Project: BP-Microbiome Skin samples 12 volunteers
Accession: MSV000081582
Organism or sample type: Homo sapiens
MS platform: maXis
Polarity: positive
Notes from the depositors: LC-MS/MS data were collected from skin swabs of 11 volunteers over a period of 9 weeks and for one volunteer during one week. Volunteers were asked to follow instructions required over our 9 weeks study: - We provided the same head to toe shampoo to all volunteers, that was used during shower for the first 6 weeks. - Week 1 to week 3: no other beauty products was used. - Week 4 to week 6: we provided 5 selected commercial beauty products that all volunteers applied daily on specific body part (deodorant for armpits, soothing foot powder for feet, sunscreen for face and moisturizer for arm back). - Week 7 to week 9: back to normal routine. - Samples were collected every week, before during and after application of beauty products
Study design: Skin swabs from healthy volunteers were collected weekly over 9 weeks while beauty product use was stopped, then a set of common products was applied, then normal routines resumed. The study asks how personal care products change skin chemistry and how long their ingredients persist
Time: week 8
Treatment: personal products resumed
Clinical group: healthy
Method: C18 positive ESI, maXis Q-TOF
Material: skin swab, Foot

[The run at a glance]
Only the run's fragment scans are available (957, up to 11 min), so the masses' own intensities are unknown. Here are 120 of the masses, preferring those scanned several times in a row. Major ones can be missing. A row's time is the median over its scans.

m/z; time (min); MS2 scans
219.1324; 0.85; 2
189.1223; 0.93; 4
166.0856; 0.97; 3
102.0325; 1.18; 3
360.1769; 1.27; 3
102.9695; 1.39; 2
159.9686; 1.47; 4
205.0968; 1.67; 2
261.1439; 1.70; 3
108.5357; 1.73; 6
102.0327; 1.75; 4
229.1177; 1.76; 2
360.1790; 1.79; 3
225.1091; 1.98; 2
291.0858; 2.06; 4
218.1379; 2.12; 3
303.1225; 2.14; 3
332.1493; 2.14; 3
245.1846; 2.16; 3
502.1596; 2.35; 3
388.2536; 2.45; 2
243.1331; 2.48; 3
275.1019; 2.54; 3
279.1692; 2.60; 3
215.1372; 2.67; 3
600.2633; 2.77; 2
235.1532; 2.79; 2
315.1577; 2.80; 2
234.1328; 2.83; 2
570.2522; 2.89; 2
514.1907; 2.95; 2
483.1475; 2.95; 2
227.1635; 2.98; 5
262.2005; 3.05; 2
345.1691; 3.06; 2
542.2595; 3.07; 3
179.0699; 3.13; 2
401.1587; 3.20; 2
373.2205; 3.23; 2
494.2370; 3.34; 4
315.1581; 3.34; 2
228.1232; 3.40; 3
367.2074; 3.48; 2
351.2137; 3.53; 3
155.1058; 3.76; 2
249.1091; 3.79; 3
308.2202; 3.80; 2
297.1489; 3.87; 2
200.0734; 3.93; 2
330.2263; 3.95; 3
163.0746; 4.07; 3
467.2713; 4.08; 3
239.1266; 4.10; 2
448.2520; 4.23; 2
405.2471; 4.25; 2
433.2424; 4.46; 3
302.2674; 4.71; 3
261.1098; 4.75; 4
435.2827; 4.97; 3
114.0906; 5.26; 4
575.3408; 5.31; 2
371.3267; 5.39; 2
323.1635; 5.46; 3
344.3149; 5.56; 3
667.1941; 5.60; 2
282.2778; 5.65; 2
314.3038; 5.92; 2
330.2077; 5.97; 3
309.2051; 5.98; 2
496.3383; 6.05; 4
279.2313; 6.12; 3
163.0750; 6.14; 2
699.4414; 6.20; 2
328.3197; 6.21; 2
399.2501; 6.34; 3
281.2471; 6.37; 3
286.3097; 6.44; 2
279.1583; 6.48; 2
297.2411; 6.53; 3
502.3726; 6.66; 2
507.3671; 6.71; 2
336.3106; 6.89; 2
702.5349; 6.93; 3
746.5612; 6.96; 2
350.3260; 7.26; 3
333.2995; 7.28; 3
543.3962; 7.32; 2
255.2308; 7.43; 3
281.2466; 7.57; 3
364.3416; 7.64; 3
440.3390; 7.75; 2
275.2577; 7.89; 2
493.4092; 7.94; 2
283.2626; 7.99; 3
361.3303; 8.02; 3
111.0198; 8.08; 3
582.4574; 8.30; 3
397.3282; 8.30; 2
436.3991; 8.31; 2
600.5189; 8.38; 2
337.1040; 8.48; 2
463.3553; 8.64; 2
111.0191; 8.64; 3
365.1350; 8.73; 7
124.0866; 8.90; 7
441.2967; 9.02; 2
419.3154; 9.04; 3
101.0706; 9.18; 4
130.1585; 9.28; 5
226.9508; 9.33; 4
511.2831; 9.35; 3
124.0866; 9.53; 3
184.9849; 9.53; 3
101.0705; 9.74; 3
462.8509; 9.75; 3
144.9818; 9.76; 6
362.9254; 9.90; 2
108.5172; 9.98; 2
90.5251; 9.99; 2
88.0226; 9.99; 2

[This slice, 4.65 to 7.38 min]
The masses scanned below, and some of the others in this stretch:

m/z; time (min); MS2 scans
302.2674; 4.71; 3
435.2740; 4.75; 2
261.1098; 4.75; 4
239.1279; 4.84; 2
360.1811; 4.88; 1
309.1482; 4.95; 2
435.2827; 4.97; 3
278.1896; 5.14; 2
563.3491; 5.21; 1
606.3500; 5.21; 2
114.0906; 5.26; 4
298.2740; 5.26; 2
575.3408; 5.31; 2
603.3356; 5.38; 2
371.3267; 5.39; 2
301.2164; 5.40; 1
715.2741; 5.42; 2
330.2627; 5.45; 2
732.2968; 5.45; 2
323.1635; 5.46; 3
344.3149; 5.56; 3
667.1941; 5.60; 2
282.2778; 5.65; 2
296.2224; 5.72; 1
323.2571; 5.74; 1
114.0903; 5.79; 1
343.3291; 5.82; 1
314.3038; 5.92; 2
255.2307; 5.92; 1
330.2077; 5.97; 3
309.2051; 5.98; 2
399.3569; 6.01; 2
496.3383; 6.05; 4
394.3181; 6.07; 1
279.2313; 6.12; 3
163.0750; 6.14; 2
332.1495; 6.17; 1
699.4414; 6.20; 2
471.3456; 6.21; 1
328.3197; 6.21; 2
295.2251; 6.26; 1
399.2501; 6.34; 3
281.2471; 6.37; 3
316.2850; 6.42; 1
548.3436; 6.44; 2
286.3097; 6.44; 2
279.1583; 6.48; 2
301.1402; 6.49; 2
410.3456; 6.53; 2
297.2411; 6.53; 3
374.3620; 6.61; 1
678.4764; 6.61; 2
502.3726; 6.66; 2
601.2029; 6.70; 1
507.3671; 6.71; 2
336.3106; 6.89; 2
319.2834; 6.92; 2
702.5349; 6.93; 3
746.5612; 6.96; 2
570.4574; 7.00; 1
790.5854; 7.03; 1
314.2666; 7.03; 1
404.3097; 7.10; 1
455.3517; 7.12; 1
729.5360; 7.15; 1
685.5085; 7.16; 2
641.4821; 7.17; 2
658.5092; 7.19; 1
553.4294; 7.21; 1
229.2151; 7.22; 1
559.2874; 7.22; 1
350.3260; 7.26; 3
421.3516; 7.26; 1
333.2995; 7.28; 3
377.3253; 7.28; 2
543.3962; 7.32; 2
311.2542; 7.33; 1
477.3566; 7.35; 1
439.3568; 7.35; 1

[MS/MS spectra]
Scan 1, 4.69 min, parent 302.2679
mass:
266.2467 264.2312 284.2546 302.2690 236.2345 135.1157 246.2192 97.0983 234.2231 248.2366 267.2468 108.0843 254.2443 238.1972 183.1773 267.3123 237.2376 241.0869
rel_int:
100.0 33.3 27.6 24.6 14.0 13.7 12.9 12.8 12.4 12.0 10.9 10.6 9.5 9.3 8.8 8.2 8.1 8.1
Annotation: Tentative composition C17H36NO3+. This scan alone may not settle the call. Confidence 0.77.
Peaks:
- m/z 135.1157 C10H15+
- m/z 234.2231 C16H28N+
- m/z 248.2366 C17H30N+ (loss of 3 H2O)
- m/z 266.2467 C17H32NO+ (loss of 2 H2O)
- m/z 302.2690 C17H36NO3+ (precursor)

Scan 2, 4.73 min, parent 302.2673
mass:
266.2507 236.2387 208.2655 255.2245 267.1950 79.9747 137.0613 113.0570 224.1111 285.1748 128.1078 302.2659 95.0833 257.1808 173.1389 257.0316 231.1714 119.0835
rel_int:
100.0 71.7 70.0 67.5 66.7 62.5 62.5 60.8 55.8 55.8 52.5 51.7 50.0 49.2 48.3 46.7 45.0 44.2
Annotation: Tentative composition C17H36NO3+. This scan alone may not settle the call. Some main peaks are unassigned, so the spectrum may be mixed.

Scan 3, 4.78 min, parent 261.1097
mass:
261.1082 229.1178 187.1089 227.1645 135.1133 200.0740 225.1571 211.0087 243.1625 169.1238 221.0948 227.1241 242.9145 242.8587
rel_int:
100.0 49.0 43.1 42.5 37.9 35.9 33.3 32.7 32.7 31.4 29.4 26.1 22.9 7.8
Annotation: Tentative composition C13H18NaO4+. Another ion of the same compound would help confirm this.

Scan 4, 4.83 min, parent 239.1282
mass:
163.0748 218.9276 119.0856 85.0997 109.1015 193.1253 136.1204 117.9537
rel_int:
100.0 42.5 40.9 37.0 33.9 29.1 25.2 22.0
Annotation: Tentative composition C13H19O4+. Confidence 0.81.
Peaks:
- m/z 85.0997 C6H13+
- m/z 109.1015 C8H13+
- m/z 119.0856 C9H11+
- m/z 163.0748 C10H11O2+ (loss of C3H8O2)
Chance of each structure for C13H18O4 [M+H]+:
- CC(=O)CCC1(C)C(=O)C2OC2C(=O)C1(C)C, p=13%
- not listed, p=87%

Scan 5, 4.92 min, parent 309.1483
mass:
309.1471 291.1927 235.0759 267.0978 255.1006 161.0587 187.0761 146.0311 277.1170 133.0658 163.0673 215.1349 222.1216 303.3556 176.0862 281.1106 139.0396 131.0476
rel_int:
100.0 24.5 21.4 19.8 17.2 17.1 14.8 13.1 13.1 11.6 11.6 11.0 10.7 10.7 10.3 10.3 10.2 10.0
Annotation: Tentative composition C20H21O3+. This scan alone may not settle the call.

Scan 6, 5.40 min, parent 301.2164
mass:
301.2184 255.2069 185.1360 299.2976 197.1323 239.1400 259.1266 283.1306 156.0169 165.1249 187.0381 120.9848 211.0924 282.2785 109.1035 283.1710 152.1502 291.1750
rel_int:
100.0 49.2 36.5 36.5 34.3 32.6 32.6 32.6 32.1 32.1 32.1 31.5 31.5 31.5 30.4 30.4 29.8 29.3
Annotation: The ion is C20H29O2+. This scan alone may not settle the call. Some main peaks are unassigned, so the spectrum may be mixed.

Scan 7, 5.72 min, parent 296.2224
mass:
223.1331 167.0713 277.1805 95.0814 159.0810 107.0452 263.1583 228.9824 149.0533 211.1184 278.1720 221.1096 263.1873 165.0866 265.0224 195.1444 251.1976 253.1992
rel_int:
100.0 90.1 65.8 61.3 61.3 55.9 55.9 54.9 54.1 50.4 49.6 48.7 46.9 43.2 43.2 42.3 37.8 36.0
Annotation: Tentative composition C17H30NO3+. Some main peaks are unassigned, so the spectrum may be mixed.

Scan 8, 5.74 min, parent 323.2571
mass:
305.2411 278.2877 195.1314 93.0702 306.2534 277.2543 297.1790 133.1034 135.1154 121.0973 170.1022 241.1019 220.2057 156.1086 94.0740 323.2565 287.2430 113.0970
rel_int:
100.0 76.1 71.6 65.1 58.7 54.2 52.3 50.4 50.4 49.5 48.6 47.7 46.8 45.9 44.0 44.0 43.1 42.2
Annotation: Tentative composition C20H35O3+. Some main peaks are unassigned, so the spectrum may be mixed.

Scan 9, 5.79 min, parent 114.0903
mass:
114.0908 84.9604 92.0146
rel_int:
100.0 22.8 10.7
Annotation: The ion is C6H12NO+. This scan alone may not settle the call.

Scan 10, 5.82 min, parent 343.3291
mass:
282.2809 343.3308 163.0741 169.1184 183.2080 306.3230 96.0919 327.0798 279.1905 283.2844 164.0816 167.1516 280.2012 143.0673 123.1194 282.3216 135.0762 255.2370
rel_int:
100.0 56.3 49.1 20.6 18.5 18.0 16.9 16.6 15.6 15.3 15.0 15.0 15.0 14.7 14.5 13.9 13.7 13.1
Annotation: Tentative composition C20H43N2O2+. This scan alone may not settle the call.

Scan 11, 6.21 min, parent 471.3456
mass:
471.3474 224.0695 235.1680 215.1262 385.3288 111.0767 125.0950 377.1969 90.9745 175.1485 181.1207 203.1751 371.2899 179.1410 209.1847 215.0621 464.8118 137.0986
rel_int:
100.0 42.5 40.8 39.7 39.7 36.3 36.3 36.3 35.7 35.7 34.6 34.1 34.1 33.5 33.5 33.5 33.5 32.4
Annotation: Tentative composition C30H47O4+. Some main peaks are unassigned, so the spectrum may be mixed.

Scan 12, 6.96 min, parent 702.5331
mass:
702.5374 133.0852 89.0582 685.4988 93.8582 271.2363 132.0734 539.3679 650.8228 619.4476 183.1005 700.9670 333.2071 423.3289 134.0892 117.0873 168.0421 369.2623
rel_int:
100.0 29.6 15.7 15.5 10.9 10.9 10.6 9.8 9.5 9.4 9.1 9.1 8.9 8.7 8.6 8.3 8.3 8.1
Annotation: Tentative composition C35H76NO12+. This scan alone may not settle the call.

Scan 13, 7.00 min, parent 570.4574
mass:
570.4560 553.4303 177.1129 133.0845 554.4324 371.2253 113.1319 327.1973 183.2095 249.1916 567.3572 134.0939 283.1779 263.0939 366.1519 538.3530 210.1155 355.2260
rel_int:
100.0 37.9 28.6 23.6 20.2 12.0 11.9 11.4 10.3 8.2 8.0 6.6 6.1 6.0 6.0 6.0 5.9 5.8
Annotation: Tentative composition C29H64NO9+. This scan alone may not settle the call. Confidence 0.82.
Peaks:
- m/z 113.1319 C8H17+
- m/z 133.0845 C6H13O3+
- m/z 177.1129 C8H17O4+
- m/z 183.2095 C13H27+
- m/z 371.2253 C16H35O9+
- m/z 553.4303 C29H61O9+ (loss of NH3)
- m/z 570.4560 C29H64NO9+ (precursor)

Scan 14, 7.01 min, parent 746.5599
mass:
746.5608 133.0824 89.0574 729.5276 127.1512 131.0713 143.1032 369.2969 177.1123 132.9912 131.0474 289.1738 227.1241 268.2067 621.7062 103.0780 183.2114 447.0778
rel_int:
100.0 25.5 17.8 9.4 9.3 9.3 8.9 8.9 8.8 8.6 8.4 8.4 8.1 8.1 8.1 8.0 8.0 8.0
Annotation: Tentative composition C37H80NO13+. This scan alone may not settle the call.

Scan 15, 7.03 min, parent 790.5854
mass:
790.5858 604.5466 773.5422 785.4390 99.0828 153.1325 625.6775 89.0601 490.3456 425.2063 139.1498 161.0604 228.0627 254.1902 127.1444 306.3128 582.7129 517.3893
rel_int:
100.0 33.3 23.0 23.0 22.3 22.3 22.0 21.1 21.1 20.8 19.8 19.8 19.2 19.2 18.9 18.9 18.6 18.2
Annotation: Tentative composition C39H84NO14+. The call may need more than this one scan.

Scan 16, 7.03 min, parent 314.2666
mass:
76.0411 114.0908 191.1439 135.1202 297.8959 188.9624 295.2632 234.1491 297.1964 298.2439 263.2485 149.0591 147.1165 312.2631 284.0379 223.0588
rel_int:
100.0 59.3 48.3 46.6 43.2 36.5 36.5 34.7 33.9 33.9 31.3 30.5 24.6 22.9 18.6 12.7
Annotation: Tentative composition C18H36NO3+. This scan alone may not settle the call. Some main peaks are unassigned, so the spectrum may be mixed.

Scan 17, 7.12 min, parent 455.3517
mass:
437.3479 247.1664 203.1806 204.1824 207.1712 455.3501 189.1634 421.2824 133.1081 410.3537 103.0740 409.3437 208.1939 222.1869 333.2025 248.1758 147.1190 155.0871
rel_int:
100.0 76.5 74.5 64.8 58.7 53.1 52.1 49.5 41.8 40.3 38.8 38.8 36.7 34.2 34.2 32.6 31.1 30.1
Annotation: The ion is C30H47O3+. Some main peaks are unassigned, so the spectrum may be mixed.

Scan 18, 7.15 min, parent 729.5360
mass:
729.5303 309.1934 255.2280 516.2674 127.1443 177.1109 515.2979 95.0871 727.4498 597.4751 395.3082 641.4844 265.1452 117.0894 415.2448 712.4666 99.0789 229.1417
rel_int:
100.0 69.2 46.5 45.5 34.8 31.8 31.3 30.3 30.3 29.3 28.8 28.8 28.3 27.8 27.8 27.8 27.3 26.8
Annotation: Tentative composition C37H77O13+. Another ion of the same compound would help confirm this.

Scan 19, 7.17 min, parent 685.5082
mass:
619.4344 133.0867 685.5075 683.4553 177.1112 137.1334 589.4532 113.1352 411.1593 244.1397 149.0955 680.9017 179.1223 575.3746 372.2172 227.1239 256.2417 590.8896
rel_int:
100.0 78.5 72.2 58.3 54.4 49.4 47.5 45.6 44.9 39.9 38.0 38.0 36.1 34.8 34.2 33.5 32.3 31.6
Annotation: Tentative composition C35H73O12+. Another ion of the same compound would help confirm this. Some main peaks are unassigned, so the spectrum may be mixed.

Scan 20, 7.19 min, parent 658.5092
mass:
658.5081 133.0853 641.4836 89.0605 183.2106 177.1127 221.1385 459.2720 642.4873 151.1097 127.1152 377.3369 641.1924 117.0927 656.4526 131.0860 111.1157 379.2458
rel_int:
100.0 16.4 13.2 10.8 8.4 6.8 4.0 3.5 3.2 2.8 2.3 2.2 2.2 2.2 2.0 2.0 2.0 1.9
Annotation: Tentative composition C33H72NO11+. Confidence 0.65.
Peaks:
- m/z 89.0605 C4H9O2+
- m/z 111.1157 C8H15+
- m/z 131.0860 C10H11+
- m/z 133.0853 C6H13O3+
- m/z 177.1127 C8H17O4+
- m/z 183.2106 C13H27+
- m/z 221.1385 C10H21O5+
- m/z 641.4836 C33H69O11+ (loss of NH3)
- m/z 658.5081 C33H72NO11+ (precursor)
Chance of each structure for C33H68O11 [M+NH4]+:
- C13-Alcohol-10-ethoxylate, CCCCCCCCCCCCCOCCOCCOCCOCCOCCOCCOCCOCCOCCOCCO, p=20%
- not listed, p=80%

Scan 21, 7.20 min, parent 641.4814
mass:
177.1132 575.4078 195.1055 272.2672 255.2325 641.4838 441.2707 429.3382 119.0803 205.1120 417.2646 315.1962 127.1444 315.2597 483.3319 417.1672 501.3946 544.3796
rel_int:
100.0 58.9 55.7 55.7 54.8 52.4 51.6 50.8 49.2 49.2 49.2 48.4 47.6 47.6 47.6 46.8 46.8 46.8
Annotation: Tentative composition C33H69O11+. This scan alone may not settle the call. Some main peaks are unassigned, so the spectrum may be mixed.

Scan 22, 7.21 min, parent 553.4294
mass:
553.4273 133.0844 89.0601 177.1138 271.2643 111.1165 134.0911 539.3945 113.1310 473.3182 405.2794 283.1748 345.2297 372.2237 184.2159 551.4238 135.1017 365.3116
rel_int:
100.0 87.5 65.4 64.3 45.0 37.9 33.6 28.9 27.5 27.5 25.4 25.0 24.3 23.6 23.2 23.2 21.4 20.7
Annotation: Tentative composition C29H61O9+. This scan alone may not settle the call. Some main peaks are unassigned, so the spectrum may be mixed.

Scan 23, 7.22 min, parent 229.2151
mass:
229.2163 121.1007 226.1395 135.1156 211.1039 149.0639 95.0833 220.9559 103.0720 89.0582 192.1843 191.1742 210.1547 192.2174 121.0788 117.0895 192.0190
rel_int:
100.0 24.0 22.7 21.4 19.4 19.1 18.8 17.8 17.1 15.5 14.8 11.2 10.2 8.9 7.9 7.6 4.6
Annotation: The ion is C14H29O2+. This scan alone may not settle the call.

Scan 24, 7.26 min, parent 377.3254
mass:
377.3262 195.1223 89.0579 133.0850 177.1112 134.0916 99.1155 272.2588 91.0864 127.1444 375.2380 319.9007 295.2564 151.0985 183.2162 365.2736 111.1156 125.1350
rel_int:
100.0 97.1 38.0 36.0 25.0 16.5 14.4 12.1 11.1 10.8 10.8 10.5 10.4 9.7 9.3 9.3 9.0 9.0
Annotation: Ion C21H45O5+, likely [M+H]+ of C21H44O5; structure open. This scan alone may not settle the call. Confidence 0.83.
Peaks:
- m/z 99.1155 C7H15+
- m/z 111.1156 C8H15+
- m/z 195.1223 C8H19O5+
- m/z 377.3262 C21H45O5+ (precursor)
Chance of each structure for C21H44O5 [M+H]+:
- 2-[2-[2-(2-tridecoxyethoxy)ethoxy]ethoxy]ethanol, CCCCCCCCCCCCCOCCOCCOCCOCCO, p=31%
- 1-[2-[2-[2-(2-pentoxyethoxy)ethoxy]ethoxy]ethoxy]octane, CCCCCCCCOCCOCCOCCOCCOCCCCC, p=5%
- 2-[2-[2-(2-tridecan-5-yloxyethoxy)ethoxy]ethoxy]ethanol, CCCCCCCCC(CCCC)OCCOCCOCCOCCO, p=5%
- 2-[2-[2-(2-tridecan-6-yloxyethoxy)ethoxy]ethoxy]ethanol, CCCCCCCC(CCCCC)OCCOCCOCCOCCO, p=5%
- 1-[2-[2-[2-(2-hexoxyethoxy)ethoxy]ethoxy]ethoxy]heptane, CCCCCCCOCCOCCOCCOCCOCCCCCC, p=4%
- not listed, p=50%

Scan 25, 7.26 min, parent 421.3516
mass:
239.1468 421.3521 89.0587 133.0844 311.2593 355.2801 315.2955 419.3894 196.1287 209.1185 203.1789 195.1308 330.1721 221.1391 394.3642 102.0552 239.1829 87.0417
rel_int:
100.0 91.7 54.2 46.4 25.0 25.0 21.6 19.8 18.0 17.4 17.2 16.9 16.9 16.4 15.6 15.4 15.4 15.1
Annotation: The ion is C23H49O6+. This scan alone may not settle the call.

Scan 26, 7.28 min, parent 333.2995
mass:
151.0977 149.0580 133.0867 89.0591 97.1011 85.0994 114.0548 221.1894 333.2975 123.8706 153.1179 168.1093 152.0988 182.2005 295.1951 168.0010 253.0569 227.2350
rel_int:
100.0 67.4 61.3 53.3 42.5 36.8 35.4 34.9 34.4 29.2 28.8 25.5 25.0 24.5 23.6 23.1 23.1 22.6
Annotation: Ion C19H41O4+, likely [M+H]+ of C19H40O4; structure open. Some main peaks are unassigned, so the spectrum may be mixed.

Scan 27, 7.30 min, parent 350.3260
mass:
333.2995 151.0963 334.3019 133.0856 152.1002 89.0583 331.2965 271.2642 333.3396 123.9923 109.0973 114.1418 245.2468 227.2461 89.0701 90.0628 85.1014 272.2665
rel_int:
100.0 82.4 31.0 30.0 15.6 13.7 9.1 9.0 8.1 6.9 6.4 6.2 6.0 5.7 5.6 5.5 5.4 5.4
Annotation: Elutes with scan 26, and together they fit one molecule, C19H40O4, as [M+H]+ there and [M+NH4]+ here. Tentatively 2-[2-(2-tridecoxyethoxy)ethoxy]ethanol, CCCCCCCCCCCCCOCCOCCOCCO or a related isomer (C19H40O4, [M+NH4]+). This scan alone may not settle the call. Confidence 0.62.
Peaks:
- m/z 85.1014 C6H13+
- m/z 151.0963 C6H15O4+
- m/z 245.2468 C15H33O2+
- m/z 271.2642 C17H35O2+
- m/z 333.2995 C19H41O4+ (loss of NH3)

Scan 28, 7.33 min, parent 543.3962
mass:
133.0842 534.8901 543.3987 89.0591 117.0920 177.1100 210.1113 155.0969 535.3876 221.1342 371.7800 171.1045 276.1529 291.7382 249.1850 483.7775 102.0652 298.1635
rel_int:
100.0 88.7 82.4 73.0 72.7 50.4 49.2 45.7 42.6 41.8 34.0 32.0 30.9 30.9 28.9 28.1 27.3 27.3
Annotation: Fragments with one fitting formula: 117.0920 C6H13O2+, 89.0591 C4H9O2+. Possible markers: 89.0591 (polyethylene glycol unit).

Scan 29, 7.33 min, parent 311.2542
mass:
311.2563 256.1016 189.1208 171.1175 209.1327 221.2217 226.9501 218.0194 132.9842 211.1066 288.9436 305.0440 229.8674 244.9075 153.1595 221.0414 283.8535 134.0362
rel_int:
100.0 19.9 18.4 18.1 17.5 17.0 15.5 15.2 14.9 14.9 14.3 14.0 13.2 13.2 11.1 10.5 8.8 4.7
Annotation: The ion is C17H36NaO3+. Another ion of the same compound would help confirm this. Some main peaks are unassigned, so the spectrum may be mixed.

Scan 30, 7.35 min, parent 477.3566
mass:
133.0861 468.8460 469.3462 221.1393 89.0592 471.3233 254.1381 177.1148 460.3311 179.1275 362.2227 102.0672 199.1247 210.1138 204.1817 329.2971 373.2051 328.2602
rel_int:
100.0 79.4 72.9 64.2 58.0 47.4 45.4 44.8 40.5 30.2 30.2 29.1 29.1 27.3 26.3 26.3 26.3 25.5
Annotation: Tentative composition C29H49O5+. This scan alone may not settle the call. Some main peaks are unassigned, so the spectrum may be mixed.

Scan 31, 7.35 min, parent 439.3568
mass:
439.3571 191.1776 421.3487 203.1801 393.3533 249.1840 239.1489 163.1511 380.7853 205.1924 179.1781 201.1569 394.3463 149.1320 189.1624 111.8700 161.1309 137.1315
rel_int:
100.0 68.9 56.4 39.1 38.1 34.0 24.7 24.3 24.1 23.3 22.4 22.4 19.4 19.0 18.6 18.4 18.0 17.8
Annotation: The ion is C30H47O2+.

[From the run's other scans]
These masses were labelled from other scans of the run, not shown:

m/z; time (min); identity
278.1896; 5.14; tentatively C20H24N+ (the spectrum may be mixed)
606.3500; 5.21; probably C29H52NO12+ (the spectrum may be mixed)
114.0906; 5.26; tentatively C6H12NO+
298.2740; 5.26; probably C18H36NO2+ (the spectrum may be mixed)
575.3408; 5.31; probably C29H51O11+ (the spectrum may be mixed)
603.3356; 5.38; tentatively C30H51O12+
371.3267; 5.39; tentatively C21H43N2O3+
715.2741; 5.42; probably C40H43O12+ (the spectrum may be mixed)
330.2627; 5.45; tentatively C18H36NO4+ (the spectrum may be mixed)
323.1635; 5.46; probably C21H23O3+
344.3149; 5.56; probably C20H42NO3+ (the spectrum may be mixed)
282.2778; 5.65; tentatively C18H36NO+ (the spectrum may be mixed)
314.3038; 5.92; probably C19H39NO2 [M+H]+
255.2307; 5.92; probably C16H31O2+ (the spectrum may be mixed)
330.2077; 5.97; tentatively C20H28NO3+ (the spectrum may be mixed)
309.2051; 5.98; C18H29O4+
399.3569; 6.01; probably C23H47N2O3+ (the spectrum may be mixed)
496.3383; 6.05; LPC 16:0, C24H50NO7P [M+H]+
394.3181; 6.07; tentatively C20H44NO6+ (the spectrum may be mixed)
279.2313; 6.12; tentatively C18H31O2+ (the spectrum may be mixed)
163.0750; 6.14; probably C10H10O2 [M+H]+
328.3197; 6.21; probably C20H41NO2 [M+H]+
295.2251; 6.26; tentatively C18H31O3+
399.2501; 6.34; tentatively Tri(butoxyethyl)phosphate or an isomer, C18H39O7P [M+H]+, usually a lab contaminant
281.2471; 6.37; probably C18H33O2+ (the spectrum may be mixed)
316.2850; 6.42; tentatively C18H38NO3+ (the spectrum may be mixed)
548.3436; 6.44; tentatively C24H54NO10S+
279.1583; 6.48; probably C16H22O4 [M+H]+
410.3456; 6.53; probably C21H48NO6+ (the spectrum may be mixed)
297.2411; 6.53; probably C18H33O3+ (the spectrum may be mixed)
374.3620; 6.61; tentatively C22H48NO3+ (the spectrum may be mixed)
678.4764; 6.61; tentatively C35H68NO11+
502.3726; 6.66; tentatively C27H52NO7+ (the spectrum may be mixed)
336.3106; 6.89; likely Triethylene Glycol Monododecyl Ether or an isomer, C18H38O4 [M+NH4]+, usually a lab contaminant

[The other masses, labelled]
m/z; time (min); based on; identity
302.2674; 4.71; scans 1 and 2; tentatively C17H36NO3+
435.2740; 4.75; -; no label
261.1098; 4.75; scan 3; tentatively C13H18NaO4+
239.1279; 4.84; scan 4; tentatively C13H19O4+
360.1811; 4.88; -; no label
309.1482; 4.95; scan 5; tentatively C20H21O3+
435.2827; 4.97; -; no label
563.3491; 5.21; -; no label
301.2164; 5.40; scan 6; probably C20H29O2+ (the spectrum may be mixed)
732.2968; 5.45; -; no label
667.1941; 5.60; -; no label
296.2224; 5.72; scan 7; tentatively C17H30NO3+ (the spectrum may be mixed)
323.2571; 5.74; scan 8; tentatively C20H35O3+ (the spectrum may be mixed)
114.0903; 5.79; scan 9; probably C6H12NO+
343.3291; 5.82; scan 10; tentatively C20H43N2O2+
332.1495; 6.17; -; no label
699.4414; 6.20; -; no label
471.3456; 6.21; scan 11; tentatively C30H47O4+ (the spectrum may be mixed)
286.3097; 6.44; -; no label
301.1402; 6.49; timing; probably [M+Na]+ of the molecule that gives 279.1583 (C16H22O4)
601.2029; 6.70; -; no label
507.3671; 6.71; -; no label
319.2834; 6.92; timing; probably [M+H]+ of the molecule that gives 336.3106 (likely Triethylene Glycol Monododecyl Ether or an isomer), usually a lab contaminant
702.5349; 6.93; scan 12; tentatively C35H76NO12+
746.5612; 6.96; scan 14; tentatively C37H80NO13+
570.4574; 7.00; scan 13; tentatively C29H64NO9+
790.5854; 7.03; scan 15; tentatively C39H84NO14+
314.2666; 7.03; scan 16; tentatively C18H36NO3+ (the spectrum may be mixed)
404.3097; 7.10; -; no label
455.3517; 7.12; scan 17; probably C30H47O3+ (the spectrum may be mixed)
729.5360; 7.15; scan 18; tentatively C37H77O13+
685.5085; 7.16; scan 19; tentatively C35H73O12+ (the spectrum may be mixed)
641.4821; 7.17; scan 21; tentatively C33H69O11+ (the spectrum may be mixed)
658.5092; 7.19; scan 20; tentatively C33H72NO11+
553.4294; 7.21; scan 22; tentatively C29H61O9+ (the spectrum may be mixed)
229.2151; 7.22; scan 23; probably C14H29O2+
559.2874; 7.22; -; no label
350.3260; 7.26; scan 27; tentatively 2-[2-(2-tridecoxyethoxy)ethoxy]ethanol or an isomer, C19H40O4 [M+NH4]+, usually a lab contaminant
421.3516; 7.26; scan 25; probably C23H49O6+
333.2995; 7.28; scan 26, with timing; probably [M+H]+ of the molecule that gives 350.3260 (tentatively 2-[2-(2-tridecoxyethoxy)ethoxy]ethanol or an isomer), usually a lab contaminant
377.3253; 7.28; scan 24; probably C21H44O5 [M+H]+
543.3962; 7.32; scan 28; no label
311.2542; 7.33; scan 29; probably C17H36NaO3+ (the spectrum may be mixed)
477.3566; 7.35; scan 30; tentatively C29H49O5+ (the spectrum may be mixed)
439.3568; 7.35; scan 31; probably C30H47O2+

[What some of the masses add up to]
- At 6.48 min, 2 masses probably come from one molecule, C16H22O4: 279.1583 [M+H]+ and 301.1402 [M+Na]+.
- At 6.89 min, 2 masses probably come from one molecule, likely Triethylene Glycol Monododecyl Ether or an isomer (C18H38O4), usually a lab contaminant: 336.3106 [M+NH4]+ and 319.2834 [M+H]+.
- At 7.26 min, 2 masses probably come from one molecule, tentatively 2-[2-(2-tridecoxyethoxy)ethoxy]ethanol or an isomer (C19H40O4), usually a lab contaminant: 350.3260 [M+NH4]+ and 333.2995 [M+H]+.